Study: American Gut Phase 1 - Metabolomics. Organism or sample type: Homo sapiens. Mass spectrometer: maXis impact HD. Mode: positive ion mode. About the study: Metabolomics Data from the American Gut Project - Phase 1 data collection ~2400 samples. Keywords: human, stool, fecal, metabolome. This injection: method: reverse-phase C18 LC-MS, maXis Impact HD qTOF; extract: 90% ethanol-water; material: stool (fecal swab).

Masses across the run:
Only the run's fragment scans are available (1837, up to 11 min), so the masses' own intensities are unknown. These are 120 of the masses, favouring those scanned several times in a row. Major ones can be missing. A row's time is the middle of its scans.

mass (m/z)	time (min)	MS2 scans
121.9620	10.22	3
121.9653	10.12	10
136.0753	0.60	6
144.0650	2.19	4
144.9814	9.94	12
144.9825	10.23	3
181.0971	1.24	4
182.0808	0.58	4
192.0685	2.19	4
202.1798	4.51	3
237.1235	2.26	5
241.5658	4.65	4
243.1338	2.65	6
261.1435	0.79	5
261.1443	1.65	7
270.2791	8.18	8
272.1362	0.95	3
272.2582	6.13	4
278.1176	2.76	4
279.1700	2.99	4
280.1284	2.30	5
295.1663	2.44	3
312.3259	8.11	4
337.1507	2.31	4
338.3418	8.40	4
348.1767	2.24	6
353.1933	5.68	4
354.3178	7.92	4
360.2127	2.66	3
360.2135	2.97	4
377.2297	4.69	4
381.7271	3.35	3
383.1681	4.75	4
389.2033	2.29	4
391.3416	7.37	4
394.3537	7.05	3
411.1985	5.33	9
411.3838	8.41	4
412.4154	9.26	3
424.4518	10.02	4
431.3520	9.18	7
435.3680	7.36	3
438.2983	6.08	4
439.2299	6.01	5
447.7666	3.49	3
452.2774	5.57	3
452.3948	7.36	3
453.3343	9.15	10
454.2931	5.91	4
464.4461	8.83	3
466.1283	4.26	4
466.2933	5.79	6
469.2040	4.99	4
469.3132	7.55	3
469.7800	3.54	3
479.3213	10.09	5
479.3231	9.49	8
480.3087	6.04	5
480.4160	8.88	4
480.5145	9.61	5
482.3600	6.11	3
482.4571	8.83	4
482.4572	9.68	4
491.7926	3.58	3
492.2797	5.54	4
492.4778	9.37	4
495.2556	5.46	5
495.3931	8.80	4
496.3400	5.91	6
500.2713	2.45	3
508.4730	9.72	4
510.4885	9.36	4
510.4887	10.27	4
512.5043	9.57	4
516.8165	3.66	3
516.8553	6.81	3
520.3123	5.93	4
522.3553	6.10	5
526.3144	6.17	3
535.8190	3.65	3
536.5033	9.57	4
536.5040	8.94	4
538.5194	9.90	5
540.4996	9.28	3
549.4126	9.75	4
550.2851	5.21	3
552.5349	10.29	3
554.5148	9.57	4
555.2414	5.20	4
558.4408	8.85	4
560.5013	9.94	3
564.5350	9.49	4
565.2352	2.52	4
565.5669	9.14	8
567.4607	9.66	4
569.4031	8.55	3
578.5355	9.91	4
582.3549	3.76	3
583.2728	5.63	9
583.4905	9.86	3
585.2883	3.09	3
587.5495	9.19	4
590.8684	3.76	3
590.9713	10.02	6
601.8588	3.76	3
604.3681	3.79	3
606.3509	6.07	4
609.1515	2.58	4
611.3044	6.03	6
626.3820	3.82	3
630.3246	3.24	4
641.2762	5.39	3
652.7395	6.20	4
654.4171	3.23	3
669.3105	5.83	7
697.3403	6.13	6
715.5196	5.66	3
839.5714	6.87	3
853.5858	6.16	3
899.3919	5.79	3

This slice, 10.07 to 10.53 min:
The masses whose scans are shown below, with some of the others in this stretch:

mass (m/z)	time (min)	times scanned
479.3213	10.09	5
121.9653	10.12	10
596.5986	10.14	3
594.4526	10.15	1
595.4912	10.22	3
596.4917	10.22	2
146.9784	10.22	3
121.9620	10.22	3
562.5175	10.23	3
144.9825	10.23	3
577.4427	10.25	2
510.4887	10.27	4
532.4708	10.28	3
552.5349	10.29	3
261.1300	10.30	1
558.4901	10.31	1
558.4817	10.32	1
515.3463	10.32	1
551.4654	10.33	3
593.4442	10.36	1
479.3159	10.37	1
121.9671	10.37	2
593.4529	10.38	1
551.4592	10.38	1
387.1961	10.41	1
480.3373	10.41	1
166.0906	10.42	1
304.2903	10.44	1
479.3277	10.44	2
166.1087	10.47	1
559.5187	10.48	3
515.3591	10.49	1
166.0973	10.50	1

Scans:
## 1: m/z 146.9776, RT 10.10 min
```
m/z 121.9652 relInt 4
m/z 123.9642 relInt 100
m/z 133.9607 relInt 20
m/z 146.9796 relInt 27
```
Reads as inorganic or metal-containing ion.

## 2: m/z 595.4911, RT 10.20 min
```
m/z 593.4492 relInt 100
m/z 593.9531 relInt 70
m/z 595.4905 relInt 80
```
Best ion formula, uncertain: C36H67O6+. A better scan would help confirm this. Much of the strong signal is not assigned to this ion.

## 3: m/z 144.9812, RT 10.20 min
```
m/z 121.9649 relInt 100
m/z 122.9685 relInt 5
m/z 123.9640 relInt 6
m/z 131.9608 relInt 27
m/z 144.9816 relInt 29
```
Reads as inorganic or metal-containing ion.

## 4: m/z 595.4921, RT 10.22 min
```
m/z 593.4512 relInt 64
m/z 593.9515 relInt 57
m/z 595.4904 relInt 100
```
Best ion formula, uncertain: C36H67O6+. A better scan would help confirm this. Much of the strong signal is not assigned to this ion.

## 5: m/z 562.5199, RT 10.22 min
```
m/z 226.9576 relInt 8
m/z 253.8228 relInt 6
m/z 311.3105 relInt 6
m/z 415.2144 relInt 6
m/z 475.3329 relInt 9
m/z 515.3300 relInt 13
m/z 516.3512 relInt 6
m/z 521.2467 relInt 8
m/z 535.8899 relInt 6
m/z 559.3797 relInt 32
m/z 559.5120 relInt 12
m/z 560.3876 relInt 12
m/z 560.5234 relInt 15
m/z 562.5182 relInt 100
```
Best ion formula, uncertain: C36H68NO3+. A better scan would help confirm this.

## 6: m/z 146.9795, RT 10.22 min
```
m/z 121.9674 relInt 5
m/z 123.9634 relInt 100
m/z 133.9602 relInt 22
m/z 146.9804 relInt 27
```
Reads as inorganic or metal-containing ion.

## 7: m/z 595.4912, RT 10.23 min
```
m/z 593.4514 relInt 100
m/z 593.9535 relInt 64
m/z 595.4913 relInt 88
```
Best ion formula, uncertain: C36H67O6+. A better scan would help confirm this. Much of the strong signal is not assigned to this ion.

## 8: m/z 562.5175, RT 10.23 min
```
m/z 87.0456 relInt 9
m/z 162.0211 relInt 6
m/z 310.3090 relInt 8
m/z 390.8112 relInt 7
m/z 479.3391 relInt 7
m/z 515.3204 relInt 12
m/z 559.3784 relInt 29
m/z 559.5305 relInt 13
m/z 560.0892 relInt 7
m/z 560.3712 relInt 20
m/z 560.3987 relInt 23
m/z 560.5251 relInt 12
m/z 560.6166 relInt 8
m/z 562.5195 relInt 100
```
Best ion formula, uncertain: C36H68NO3+. A better scan would help confirm this.

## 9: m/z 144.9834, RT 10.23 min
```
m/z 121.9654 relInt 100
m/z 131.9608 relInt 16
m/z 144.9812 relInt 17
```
Best ion formula, uncertain: C5H2N2NaS+. A better scan would help confirm this. Much of the strong signal is not assigned to this ion.

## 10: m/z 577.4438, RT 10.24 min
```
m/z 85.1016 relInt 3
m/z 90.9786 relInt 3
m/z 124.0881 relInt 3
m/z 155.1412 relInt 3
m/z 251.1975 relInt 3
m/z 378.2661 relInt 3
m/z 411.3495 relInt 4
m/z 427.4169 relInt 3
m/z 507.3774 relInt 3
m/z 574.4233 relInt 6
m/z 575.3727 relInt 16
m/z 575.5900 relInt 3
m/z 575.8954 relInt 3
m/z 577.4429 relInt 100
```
Fragments with one fitting formula: 85.1016 C6H13+. Formula: undetermined. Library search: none.

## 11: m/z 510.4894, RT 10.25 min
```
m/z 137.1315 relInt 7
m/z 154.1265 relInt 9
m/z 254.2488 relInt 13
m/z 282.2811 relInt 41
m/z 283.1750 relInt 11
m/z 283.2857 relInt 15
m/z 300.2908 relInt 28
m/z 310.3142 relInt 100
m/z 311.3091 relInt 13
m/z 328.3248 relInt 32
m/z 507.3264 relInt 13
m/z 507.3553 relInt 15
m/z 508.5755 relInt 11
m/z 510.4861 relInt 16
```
Ion formula C32H64NO3+; adduct and structure open. A better scan would help confirm this. Much of the strong signal is not assigned to this ion.

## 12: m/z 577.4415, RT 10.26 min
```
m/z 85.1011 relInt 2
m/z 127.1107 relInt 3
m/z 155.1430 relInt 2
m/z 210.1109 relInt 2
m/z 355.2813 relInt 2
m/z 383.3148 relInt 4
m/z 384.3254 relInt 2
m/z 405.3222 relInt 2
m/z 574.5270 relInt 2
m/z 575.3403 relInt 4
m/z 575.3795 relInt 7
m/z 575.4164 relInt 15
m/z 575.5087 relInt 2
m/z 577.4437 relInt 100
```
Fragments with one fitting formula: 155.1430 C10H19O+, 85.1011 C6H13+. Formula: undetermined. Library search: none.

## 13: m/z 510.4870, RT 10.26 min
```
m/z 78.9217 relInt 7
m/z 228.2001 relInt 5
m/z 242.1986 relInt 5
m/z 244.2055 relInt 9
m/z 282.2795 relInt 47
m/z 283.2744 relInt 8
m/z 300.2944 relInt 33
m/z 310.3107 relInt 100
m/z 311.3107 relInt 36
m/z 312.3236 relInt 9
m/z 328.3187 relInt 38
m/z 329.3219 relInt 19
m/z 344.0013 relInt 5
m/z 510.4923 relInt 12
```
Best ion formula, uncertain: C32H64NO3+. Likely class: Fatty Acyls.
Peaks: 510.4923 C32H64NO3+ (precursor) | 328.3187 C20H42NO2+ | 312.3236 C20H42NO+ | 310.3107 C20H40NO+ | 282.2795 C18H36NO+ | 244.2055 C17H26N+

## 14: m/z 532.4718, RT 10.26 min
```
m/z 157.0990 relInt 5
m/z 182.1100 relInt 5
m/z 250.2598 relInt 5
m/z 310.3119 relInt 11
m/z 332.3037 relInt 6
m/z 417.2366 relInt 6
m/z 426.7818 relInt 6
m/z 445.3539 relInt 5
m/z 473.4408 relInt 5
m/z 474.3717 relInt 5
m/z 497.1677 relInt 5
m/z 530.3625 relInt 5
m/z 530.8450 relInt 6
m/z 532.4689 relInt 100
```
Best ion formula, uncertain: C32H63NNaO3+. Another ion of the same compound would help confirm this.

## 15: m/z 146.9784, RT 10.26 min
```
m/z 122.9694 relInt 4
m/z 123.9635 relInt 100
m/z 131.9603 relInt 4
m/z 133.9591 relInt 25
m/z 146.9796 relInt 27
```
Reads as inorganic or metal-containing ion.

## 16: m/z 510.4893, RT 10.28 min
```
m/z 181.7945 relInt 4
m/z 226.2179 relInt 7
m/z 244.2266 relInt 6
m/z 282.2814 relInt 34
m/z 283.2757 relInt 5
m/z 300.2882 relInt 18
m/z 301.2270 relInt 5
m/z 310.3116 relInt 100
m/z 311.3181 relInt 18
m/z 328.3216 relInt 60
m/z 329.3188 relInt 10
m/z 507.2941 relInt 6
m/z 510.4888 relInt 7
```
Best ion formula, uncertain: C32H64NO3+.

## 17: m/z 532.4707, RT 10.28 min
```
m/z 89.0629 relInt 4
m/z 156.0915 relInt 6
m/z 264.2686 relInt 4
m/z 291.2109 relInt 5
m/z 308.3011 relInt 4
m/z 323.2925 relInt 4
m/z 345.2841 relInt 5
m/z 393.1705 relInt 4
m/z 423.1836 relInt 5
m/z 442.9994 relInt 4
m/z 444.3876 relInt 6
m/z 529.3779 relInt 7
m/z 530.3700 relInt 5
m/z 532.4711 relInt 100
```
Best ion formula, uncertain: C32H63NNaO3+. Another ion of the same compound would help confirm this.

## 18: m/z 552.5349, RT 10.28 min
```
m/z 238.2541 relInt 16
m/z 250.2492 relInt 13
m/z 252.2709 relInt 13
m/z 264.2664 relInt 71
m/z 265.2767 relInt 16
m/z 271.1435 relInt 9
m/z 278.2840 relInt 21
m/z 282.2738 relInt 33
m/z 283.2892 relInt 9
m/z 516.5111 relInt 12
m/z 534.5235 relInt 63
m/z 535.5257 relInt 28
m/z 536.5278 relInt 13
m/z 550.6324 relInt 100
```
Ion formula C35H70NO3+; adduct and structure open. A better scan would help confirm this.

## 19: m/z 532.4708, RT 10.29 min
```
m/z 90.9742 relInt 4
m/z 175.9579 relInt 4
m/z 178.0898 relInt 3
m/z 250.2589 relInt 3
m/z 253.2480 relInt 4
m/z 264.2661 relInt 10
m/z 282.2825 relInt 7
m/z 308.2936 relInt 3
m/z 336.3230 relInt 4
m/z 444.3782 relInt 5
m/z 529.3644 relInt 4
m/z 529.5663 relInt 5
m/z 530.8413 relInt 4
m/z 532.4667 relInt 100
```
A weak lead: Cer 32:1;O2, C32H63NO3, [M+Na]+.

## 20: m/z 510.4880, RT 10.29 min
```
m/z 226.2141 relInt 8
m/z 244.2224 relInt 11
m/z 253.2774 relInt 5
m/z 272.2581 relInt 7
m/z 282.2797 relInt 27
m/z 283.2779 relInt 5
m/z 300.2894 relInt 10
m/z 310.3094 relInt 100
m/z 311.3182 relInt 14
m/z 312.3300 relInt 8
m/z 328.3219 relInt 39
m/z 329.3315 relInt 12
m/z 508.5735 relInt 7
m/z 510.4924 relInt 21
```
Elutes with scan 19, and the two masses fit one molecule, C32H63NO3, as [M+Na]+ there and [M+H]+ here. That would make the ion C32H64NO3+.
Peaks: 510.4924 C32H64NO3+ (precursor) | 328.3219 C20H42NO2+ | 310.3094 C20H40NO+ | 300.2894 C18H38NO2+ | 282.2797 C18H36NO+ | 272.2581 C16H34NO2+

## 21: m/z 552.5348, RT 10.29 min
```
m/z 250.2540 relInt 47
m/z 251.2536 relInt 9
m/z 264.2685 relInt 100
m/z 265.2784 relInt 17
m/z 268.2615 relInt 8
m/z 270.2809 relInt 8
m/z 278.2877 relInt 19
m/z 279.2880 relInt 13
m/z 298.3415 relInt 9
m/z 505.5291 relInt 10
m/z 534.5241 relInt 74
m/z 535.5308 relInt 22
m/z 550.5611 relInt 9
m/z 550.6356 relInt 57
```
[M+H]+ of Cer 35:1;O2, C35H69NO3 (rule-based lipid annotation).
Peaks: 534.5241 C35H68NO2+ | 268.2615 C17H34NO+ | 264.2685 C18H34N+

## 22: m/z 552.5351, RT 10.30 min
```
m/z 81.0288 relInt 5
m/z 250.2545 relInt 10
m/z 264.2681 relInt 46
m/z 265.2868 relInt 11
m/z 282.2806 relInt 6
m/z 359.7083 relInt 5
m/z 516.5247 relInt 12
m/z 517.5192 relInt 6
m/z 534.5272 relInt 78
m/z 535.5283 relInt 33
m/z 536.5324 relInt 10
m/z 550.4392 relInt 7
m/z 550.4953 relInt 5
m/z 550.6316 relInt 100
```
The fragments point to ceramide: Cer 18:1;O2/17:0, C35H69NO3, [M+H]+.
Peaks: 265.2868 C19H37+ | 264.2681 C18H34N+

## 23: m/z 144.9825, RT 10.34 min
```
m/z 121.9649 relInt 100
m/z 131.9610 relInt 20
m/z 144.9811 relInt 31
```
Reads as inorganic or metal-containing ion.

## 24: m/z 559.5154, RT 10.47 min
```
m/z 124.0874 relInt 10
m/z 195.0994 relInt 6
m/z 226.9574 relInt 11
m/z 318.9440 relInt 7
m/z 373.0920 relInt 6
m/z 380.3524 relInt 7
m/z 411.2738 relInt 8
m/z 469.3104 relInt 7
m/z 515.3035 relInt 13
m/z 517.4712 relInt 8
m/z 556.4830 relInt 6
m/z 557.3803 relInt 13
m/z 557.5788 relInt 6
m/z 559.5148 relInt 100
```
Best ion formula, uncertain: C34H68N2NaO2+. Another ion of the same compound would help confirm this.

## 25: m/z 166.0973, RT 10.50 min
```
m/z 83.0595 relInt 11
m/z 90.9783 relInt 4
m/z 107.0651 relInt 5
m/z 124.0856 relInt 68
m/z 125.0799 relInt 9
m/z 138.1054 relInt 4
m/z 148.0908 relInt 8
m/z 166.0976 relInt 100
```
C8H12N3O+; most likely C8H11N3O as [M+H]+. No structure assigned. Likely class: Organonitrogen compounds. A better scan would help confirm this.
Peaks: 166.0976 C8H12N3O+ (precursor) | 124.0856 C6H10N3+ | 83.0595 C4H7N2+
Candidates for C8H11N3O [M+H]+, with the chance of each: N-(2,5-dimethylpyrimidin-4-yl)acetamide, CC(=O)Nc1nc(C)ncc1C (in silico) (7%) | N-(2,6-dimethylpyrimidin-4-yl)acetamide, CC(=O)Nc1cc(C)nc(C)n1 (in silico) (6%) | N-(4,6-dimethylpyrimidin-2-yl)acetamide, CC(=O)Nc1nc(C)cc(C)n1 (5%) | something else (82%)

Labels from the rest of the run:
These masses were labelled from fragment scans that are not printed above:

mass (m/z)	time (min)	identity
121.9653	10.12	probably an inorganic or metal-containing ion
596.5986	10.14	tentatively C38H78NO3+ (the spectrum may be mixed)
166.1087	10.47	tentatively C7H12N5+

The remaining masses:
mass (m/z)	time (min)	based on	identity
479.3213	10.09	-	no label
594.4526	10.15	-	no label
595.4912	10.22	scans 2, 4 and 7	tentatively C36H67O6+ (the spectrum may be mixed)
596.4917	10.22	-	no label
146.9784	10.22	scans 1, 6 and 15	probably an inorganic or metal-containing ion
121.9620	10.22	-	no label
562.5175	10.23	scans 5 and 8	tentatively C36H68NO3+
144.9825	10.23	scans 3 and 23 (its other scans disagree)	probably an inorganic or metal-containing ion
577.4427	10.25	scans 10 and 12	no label
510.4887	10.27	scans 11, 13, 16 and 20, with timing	probably [M+H]+ of the molecule that gives 532.4708 (tentatively Cer 32:1;O2)
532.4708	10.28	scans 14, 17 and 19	tentatively Cer 32:1;O2, C32H63NO3 [M+Na]+
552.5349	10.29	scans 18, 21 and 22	Cer 35:1;O2, C35H69NO3 [M+H]+
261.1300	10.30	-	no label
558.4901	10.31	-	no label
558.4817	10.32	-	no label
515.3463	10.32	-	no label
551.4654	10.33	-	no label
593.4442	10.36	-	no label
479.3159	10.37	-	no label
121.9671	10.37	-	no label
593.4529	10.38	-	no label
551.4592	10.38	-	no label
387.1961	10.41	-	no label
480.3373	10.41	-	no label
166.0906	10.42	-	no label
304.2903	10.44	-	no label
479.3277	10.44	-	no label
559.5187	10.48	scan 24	tentatively C34H68N2NaO2+
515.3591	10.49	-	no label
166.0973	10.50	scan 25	probably C8H11N3O [M+H]+

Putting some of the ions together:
- At 10.28 min, 2 masses probably come from one molecule, tentatively Cer 32:1;O2 (C32H63NO3): 532.4708 [M+Na]+ and 510.4887 [M+H]+.